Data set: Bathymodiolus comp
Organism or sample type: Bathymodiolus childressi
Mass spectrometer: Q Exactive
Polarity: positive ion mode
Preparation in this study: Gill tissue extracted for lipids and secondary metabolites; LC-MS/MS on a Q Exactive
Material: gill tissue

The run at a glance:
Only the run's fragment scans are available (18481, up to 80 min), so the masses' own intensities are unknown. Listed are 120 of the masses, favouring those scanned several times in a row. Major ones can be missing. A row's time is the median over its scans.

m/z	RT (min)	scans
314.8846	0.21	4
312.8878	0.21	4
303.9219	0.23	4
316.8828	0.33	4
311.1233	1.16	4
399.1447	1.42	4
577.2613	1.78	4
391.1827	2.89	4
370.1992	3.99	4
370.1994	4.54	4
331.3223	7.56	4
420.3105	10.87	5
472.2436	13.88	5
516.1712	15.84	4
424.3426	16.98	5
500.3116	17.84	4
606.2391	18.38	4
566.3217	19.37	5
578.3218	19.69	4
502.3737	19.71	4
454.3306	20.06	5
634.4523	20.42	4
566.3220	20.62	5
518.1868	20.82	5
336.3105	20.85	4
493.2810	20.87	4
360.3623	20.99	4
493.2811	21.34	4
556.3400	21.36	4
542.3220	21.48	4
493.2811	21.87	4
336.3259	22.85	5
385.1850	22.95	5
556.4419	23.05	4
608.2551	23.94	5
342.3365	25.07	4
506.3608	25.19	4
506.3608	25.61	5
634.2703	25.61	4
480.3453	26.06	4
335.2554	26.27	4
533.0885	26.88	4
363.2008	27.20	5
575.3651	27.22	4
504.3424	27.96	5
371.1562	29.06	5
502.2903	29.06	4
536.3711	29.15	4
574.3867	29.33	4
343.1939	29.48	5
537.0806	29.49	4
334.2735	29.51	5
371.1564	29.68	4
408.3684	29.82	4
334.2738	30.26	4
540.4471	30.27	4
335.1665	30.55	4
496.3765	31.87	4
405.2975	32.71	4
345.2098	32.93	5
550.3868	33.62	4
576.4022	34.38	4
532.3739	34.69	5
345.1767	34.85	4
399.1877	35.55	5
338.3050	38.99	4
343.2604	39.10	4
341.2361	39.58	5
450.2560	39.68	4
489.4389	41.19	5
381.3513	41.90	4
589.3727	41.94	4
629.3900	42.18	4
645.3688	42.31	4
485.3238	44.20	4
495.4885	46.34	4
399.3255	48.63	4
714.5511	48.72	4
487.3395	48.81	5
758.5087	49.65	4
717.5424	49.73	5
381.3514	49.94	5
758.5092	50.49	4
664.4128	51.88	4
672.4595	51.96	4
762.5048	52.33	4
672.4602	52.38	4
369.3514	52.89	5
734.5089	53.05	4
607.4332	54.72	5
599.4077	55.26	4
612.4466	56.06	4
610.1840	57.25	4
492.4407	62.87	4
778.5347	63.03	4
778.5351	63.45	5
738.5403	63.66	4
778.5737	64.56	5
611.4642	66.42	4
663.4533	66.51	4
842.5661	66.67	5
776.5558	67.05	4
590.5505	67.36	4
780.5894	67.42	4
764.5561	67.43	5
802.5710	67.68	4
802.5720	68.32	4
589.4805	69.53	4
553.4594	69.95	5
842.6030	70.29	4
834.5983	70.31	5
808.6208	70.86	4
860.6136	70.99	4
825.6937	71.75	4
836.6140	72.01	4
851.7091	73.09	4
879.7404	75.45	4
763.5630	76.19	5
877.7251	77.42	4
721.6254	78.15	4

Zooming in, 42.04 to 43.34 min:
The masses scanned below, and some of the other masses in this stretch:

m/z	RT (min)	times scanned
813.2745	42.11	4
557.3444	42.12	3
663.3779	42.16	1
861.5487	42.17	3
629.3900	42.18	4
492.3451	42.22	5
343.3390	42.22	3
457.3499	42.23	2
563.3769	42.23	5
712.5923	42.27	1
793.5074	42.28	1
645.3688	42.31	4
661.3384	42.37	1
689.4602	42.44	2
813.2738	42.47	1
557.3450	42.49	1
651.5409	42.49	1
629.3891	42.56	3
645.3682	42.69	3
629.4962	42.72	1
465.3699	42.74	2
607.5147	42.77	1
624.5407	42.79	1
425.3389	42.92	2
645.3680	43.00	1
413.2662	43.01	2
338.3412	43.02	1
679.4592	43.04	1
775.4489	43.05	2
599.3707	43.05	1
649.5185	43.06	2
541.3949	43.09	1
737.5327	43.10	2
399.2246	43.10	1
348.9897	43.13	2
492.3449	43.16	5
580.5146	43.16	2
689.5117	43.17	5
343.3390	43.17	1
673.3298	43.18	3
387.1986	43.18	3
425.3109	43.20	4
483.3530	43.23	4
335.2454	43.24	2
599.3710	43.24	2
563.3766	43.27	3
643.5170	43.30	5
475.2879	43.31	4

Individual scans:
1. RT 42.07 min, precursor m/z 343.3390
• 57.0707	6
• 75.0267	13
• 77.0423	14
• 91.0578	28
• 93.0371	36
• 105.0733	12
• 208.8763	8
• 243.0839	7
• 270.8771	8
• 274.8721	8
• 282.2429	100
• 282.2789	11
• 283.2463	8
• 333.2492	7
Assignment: Not annotated.

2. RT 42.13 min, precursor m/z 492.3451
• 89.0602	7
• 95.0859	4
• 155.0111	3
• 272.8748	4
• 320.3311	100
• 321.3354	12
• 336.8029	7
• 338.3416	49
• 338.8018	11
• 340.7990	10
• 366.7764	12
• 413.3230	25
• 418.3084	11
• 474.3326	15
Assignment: Composition C25H51NO6P+; not identified further.

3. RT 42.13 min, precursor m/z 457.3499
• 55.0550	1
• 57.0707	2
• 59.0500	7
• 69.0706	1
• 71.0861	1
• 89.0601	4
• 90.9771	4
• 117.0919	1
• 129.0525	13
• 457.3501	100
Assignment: Small ions: 117.0919 C6H13O2+, 89.0601 C4H9O2+, 71.0861 C5H11+, 69.0706 C5H9+, 55.0550 C4H7+. Often a marker: 89.0601 (polyethylene glycol unit); isomers are possible.

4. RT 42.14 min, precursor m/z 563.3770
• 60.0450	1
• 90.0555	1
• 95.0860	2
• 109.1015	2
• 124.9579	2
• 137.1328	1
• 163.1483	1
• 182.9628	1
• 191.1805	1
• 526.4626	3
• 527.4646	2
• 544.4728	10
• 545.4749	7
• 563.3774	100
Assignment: Composition C27H56NaO10+; not identified further. Another ion of the same compound would help confirm this.

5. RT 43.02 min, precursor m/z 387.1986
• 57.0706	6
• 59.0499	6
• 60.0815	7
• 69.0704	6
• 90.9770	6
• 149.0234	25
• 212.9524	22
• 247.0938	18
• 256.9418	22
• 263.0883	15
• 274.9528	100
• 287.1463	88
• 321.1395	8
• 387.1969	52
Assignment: Small ions: 149.0234 C8H5O3+, 69.0704 C5H9+, 60.0815 C3H10N+, 59.0499 C3H7O+, 57.0706 C4H9+. Often a marker: 149.0234 (phthalate); isomers are possible.

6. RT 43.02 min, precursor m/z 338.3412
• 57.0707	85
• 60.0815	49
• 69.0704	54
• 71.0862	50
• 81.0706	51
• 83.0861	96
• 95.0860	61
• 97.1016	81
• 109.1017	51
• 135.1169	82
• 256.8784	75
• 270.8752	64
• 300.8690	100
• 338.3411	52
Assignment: Composition C22H44NO+; not identified further. Confidence 0.99.
Annotated peaks:
- m/z 57.0707 C4H9+
- m/z 60.0815 C3H10N+
- m/z 69.0704 C5H9+
- m/z 71.0862 C5H11+
- m/z 81.0706 C6H9+
- m/z 83.0861 C6H11+
- m/z 95.0860 C7H11+
- m/z 97.1016 C7H13+
- m/z 109.1017 C8H13+
- m/z 135.1169 C10H15+
- m/z 338.3411 C22H44NO+ (precursor)

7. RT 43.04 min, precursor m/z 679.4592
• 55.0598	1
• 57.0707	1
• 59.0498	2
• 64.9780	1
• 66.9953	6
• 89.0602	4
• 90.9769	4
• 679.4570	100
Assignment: Small ions: 89.0602 C4H9O2+, 59.0498 C3H7O+. Often a marker: 89.0602 (polyethylene glycol unit); isomers are possible.

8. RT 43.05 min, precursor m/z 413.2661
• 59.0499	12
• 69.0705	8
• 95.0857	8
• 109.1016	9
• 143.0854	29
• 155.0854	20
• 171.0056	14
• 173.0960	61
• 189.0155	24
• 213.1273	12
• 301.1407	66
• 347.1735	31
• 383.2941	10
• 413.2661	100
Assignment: Likely formula C24H38O4 ([M+Na]+, ion C24H38NaO4+). Confidence 0.74. Class: Benzene and substituted derivatives.
Structure candidates for C24H38O4 [M+Na]+, most likely first:
- 15% Diisooctyl phthalate, CC(C)CCCCCOC(=O)c1ccccc1C(=O)OCCCCCC(C)C
- 11% Dioctyl Phthalate, CCCCCCCCOC(=O)c1ccccc1C(=O)OCCCCCCCC
- 74% not listed
Annotated peaks:
- m/z 59.0499 C3H7O+
- m/z 69.0705 C5H9+
- m/z 95.0857 C7H11+
- m/z 109.1016 C8H13+
- m/z 143.0854 C11H11+
- m/z 155.0854 C12H11+
- m/z 173.0960 C12H13O+
- m/z 189.0155 C8H6NaO4+
- m/z 213.1273 C15H17O+
- m/z 413.2661 C24H38NaO4+ (precursor)

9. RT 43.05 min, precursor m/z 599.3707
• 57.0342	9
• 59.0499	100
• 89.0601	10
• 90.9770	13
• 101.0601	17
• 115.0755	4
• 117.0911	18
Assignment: Likely formula C34H56O6 ([M+K]+, ion C34H56KO6+). Another ion of the same compound would help confirm this. Confidence 0.73.
Annotated peaks:
- m/z 57.0342 C3H5O+
- m/z 59.0499 C3H7O+
- m/z 101.0601 C5H9O2+
- m/z 115.0755 C6H11O2+
- m/z 117.0911 C6H13O2+

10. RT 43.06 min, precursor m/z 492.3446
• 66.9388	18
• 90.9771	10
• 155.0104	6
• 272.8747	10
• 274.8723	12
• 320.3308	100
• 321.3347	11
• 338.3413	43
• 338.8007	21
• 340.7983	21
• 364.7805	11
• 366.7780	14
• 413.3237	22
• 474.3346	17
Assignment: Tentative composition C25H51NO6P+. This scan alone may not settle the call.

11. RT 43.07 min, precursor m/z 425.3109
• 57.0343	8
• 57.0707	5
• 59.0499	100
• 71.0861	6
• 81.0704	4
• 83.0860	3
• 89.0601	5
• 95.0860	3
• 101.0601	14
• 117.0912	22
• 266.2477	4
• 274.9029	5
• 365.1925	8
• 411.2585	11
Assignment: [M+H]+ of C21H44O8; probably PPG (7), CC(O)COC(C)COC(C)COC(C)COC(C)COC(C)COC(C)CO or a near isomer. Confidence 0.84.
Structure candidates for C21H44O8 [M+H]+, most likely first:
- 33% PPG (7), CC(O)COC(C)COC(C)COC(C)COC(C)COC(C)COC(C)CO
- 6% CC(O)COCC(C)OCC(C)OCC(C)OCC(C)OCC(C)OCC(C)O
- 61% not listed
Annotated peaks:
- m/z 57.0343 C3H5O+
- m/z 57.0707 C4H9+
- m/z 59.0499 C3H7O+
- m/z 71.0861 C5H11+
- m/z 89.0601 C4H9O2+
- m/z 101.0601 C5H9O2+
- m/z 117.0912 C6H13O2+

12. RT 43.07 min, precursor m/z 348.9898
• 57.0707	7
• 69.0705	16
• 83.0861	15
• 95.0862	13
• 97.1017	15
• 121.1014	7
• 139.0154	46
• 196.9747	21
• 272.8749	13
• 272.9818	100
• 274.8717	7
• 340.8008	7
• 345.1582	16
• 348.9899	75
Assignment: Composition C9H18Cl3NaO4P+; not identified further.

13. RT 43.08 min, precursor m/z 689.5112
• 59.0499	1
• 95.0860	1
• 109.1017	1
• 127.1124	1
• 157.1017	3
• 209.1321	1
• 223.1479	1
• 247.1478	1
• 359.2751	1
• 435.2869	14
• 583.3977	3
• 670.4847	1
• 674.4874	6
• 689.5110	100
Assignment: Small ions: 157.1017 C12H13+, 127.1124 C8H15O+, 109.1017 C8H13+, 95.0860 C7H11+.

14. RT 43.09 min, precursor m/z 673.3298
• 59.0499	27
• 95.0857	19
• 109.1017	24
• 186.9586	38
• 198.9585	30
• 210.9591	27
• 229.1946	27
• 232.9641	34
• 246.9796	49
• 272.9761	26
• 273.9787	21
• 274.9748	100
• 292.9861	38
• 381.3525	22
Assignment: Small ions: 109.1017 C8H13+, 95.0857 C7H11+, 59.0499 C3H7O+.

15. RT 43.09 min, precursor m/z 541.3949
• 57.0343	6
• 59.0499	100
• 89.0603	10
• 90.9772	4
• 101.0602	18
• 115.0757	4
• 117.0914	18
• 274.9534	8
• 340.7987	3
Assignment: Tentatively PPG (9), CC(O)COC(C)COC(C)COC(C)COC(C)COC(C)COC(C)COC(C)COC(C)CO (C27H56O10, [M+H]+). Confidence 0.63. Class: Organooxygen compounds.
Structure candidates for C27H56O10 [M+H]+, most likely first:
- 63% PPG (9), CC(O)COC(C)COC(C)COC(C)COC(C)COC(C)COC(C)COC(C)COC(C)CO
- 37% not listed
Annotated peaks:
- m/z 57.0343 C3H5O+
- m/z 59.0499 C3H7O+
- m/z 89.0603 C4H9O2+
- m/z 101.0602 C5H9O2+
- m/z 117.0914 C6H13O2+

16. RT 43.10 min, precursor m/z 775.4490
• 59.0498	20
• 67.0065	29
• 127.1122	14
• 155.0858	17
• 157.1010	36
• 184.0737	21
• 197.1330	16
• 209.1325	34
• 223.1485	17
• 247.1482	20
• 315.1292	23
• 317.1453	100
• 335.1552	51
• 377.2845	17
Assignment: Small ions: 155.0858 C12H11+, 127.1122 C8H15O+, 59.0498 C3H7O+.

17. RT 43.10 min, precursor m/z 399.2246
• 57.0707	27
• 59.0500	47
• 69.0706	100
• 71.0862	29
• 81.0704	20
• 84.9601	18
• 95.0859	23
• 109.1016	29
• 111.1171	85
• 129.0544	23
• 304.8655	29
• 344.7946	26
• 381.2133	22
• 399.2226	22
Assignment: Small ions: 111.1171 C8H15+, 109.1016 C8H13+, 95.0859 C7H11+, 81.0704 C6H9+, 71.0862 C5H11+, 69.0706 C5H9+.

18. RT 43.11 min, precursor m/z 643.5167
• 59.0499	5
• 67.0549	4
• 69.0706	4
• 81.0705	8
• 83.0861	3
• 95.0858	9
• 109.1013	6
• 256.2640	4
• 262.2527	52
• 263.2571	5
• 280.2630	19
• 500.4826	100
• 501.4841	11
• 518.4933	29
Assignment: Tentatively CCCCCCCCCC=CCCC=CC(O)C(COP(=O)(O)CCN)NC(=O)CCCCCCCCCCCCCCC or a related isomer (C36H71N2O5P, [M+H]+). Confidence 0.52. Class: Sphingolipids.
Structure candidates for C36H71N2O5P [M+H]+, most likely first:
- 38% CCCCCCCCCC=CCCC=CC(O)C(COP(=O)(O)CCN)NC(=O)CCCCCCCCCCCCCCC
- 62% not listed
Annotated peaks:
- m/z 59.0499 C3H7O+
- m/z 67.0549 C5H7+
- m/z 69.0706 C5H9+
- m/z 81.0705 C6H9+
- m/z 95.0858 C7H11+
- m/z 109.1013 C8H13+
- m/z 500.4826 C34H62NO+
- m/z 518.4933 C34H64NO2+

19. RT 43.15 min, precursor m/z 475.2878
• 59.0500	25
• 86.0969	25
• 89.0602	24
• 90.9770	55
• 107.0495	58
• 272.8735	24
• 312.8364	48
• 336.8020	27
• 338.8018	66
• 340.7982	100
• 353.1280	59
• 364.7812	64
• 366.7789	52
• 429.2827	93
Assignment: Mass differences fit CH2O2 to 429.2827. Small ions: 107.0495 C7H7O+, 89.0602 C4H9O2+, 86.0969 C5H12N+. Often a marker: 89.0602 (polyethylene glycol unit), 86.0969 (leucine or isoleucine immonium); isomers are possible.

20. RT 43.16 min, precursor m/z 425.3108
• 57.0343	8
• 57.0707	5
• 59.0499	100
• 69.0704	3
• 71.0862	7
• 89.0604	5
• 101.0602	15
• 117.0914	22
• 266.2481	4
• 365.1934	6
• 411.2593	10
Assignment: [M+H]+ of C21H44O8; probably PPG (7), CC(O)COC(C)COC(C)COC(C)COC(C)COC(C)COC(C)CO or a near isomer. Confidence 0.84. Class: Organooxygen compounds.
Structure candidates for C21H44O8 [M+H]+, most likely first:
- 33% PPG (7), CC(O)COC(C)COC(C)COC(C)COC(C)COC(C)COC(C)CO
- 6% CC(O)COCC(C)OCC(C)OCC(C)OCC(C)OCC(C)OCC(C)O
- 61% not listed
Annotated peaks:
- m/z 57.0343 C3H5O+
- m/z 57.0707 C4H9+
- m/z 59.0499 C3H7O+
- m/z 71.0862 C5H11+
- m/z 89.0604 C4H9O2+
- m/z 101.0602 C5H9O2+
- m/z 117.0914 C6H13O2+

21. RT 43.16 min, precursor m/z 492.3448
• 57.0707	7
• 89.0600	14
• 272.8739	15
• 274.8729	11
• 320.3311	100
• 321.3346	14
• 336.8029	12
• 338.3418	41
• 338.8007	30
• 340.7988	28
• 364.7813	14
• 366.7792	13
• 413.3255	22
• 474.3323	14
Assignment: Tentative composition C25H51NO6P+. Another ion of the same compound would help confirm this.

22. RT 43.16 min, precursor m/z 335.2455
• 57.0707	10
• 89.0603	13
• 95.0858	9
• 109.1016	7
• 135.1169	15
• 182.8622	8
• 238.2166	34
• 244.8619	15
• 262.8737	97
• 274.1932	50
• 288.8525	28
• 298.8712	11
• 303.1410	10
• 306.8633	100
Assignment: Small ions: 135.1169 C10H15+, 109.1016 C8H13+, 95.0858 C7H11+, 89.0603 C4H9O2+.

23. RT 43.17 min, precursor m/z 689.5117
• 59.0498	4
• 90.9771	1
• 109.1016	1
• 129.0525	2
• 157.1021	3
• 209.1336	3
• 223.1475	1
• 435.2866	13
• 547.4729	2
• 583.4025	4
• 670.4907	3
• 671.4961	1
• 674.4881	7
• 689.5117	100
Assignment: Small ions: 157.1021 C12H13+, 109.1016 C8H13+, 59.0498 C3H7O+.

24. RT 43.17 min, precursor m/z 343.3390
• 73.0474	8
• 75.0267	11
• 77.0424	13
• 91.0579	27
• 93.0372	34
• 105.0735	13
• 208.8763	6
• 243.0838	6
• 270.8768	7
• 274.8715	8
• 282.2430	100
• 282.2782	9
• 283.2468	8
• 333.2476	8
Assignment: Unknown.

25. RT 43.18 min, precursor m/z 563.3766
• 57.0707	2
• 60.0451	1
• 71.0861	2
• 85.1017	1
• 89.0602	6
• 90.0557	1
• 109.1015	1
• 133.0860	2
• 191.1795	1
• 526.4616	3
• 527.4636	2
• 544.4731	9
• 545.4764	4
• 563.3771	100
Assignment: Composition C27H56NaO10+; not identified further. Another ion of the same compound would help confirm this.

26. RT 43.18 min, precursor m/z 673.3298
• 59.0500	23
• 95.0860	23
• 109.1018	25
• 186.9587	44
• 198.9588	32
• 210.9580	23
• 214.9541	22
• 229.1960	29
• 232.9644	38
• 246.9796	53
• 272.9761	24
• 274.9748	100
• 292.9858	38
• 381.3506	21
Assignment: Small ions: 109.1018 C8H13+, 95.0860 C7H11+.

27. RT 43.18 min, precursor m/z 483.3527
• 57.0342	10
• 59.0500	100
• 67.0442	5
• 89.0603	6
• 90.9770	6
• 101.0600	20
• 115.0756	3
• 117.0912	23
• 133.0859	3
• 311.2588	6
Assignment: [M+H]+ of C24H50O9; probably PPG (8), CC(O)COC(C)COC(C)COC(C)COC(C)COC(C)COC(C)COC(C)CO or a near isomer. Confidence 0.80.
Structure candidates for C24H50O9 [M+H]+, most likely first:
- 23% PPG (8), CC(O)COC(C)COC(C)COC(C)COC(C)COC(C)COC(C)COC(C)CO
- 13% CC(O)COC(C)COC(C)COC(C)COCC(C)OCC(C)OCC(C)OCC(C)O
- 64% not listed
Annotated peaks:
- m/z 57.0342 C3H5O+
- m/z 59.0500 C3H7O+
- m/z 89.0603 C4H9O2+
- m/z 101.0600 C5H9O2+
- m/z 117.0912 C6H13O2+

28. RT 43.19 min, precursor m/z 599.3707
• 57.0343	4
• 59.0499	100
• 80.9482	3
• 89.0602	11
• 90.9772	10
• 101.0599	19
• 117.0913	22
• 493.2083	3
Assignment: Likely formula C34H56O6 ([M+K]+, ion C34H56KO6+). Confidence 0.90. Class: Steroids and steroid derivatives. Another ion of the same compound would help confirm this.
Annotated peaks:
- m/z 57.0343 C3H5O+
- m/z 59.0499 C3H7O+
- m/z 101.0599 C5H9O2+
- m/z 117.0913 C6H13O2+

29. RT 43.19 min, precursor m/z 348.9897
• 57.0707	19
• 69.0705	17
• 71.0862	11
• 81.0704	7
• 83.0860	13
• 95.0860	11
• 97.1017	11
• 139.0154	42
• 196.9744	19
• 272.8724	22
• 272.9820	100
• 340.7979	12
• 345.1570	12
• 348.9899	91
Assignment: Composition C9H18Cl3NaO4P+; not identified further.

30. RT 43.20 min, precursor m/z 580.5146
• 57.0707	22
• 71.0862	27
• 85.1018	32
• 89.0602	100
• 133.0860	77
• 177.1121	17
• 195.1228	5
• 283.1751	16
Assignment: Likely formula C32H66O7 ([M+NH4]+, ion C32H70NO7+). Confidence 0.82. Class: Organooxygen compounds.
Structure candidates for C32H66O7 [M+NH4]+, most likely first:
- 10% CCCCCCCCCCOCCOCCOCCOCCOCCOCCOCCCCCCCCCC
- 10% CCCCCCCCCCCCCCCCCCCCOCCOCCOCCOCCOCCOCCO (in silico)
- 80% not listed
Annotated peaks:
- m/z 57.0707 C4H9+
- m/z 71.0862 C5H11+
- m/z 85.1018 C6H13+
- m/z 195.1228 C8H19O5+
- m/z 283.1751 C12H27O7+

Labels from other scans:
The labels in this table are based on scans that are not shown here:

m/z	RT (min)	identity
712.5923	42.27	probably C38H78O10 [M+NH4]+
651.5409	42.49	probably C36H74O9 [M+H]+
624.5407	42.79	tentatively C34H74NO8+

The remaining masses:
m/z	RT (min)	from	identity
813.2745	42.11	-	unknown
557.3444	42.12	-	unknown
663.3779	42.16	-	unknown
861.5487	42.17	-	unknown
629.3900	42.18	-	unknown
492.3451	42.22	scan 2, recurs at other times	probably C25H51NO6P+ (perhaps background, or a peak's tail)
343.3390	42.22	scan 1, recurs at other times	unknown (perhaps background, or a peak's tail)
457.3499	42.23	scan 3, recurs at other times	unknown (perhaps background, or a peak's tail)
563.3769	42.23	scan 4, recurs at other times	probably C27H56NaO10+ (perhaps background, or a peak's tail)
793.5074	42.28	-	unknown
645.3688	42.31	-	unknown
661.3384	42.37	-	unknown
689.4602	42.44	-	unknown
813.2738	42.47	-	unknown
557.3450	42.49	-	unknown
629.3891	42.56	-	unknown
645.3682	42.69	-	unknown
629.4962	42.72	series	likely an ethoxylated polymer, in a series with steps of C2H4O
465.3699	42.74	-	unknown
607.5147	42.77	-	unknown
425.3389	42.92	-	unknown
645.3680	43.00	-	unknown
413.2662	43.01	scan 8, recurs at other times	probably C24H38O4 [M+Na]+ (perhaps background, or a peak's tail)
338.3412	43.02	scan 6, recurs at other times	C22H44NO+ (perhaps background, or a peak's tail)
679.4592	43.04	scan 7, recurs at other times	unknown (perhaps background, or a peak's tail)
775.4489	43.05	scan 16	unknown
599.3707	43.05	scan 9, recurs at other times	probably C34H56O6 [M+K]+ (perhaps background, or a peak's tail)
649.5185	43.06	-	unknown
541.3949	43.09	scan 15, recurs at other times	tentatively PPG (9), C27H56O10 [M+H]+, usually a lab contaminant (perhaps background, or a peak's tail)
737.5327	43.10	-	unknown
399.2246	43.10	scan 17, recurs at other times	unknown (perhaps background, or a peak's tail)
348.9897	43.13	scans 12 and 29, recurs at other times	probably C9H18Cl3NaO4P+ (perhaps background, or a peak's tail)
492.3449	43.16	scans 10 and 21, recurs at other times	tentatively C25H51NO6P+ (perhaps background, or a peak's tail)
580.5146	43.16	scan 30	probably C32H66O7 [M+NH4]+
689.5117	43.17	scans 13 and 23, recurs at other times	unknown (perhaps background, or a peak's tail)
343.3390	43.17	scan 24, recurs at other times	unknown (perhaps background, or a peak's tail)
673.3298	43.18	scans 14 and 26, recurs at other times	unknown (perhaps background, or a peak's tail)
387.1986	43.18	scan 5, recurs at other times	unknown (perhaps background, or a peak's tail)
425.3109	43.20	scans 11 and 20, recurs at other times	likely PPG (7) or an isomer, C21H44O8 [M+H]+, usually a lab contaminant (perhaps background, or a peak's tail)
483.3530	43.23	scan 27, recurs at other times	likely PPG (8) or an isomer, C24H50O9 [M+H]+, usually a lab contaminant (perhaps background, or a peak's tail)
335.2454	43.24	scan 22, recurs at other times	unknown (perhaps background, or a peak's tail)
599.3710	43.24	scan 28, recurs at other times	probably C34H56O6 [M+K]+ (perhaps background, or a peak's tail)
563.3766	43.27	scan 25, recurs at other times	probably C27H56NaO10+ (perhaps background, or a peak's tail)
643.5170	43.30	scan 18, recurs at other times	tentatively CCCCCCCCCC=CCCC=CC(O)C(COP(=O)(O)CCN)NC(=O)CCCCCCCCCCCCCCC or an isomer, C36H71N2O5P [M+H]+ (perhaps background, or a peak's tail)
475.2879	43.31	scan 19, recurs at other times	unknown (perhaps background, or a peak's tail)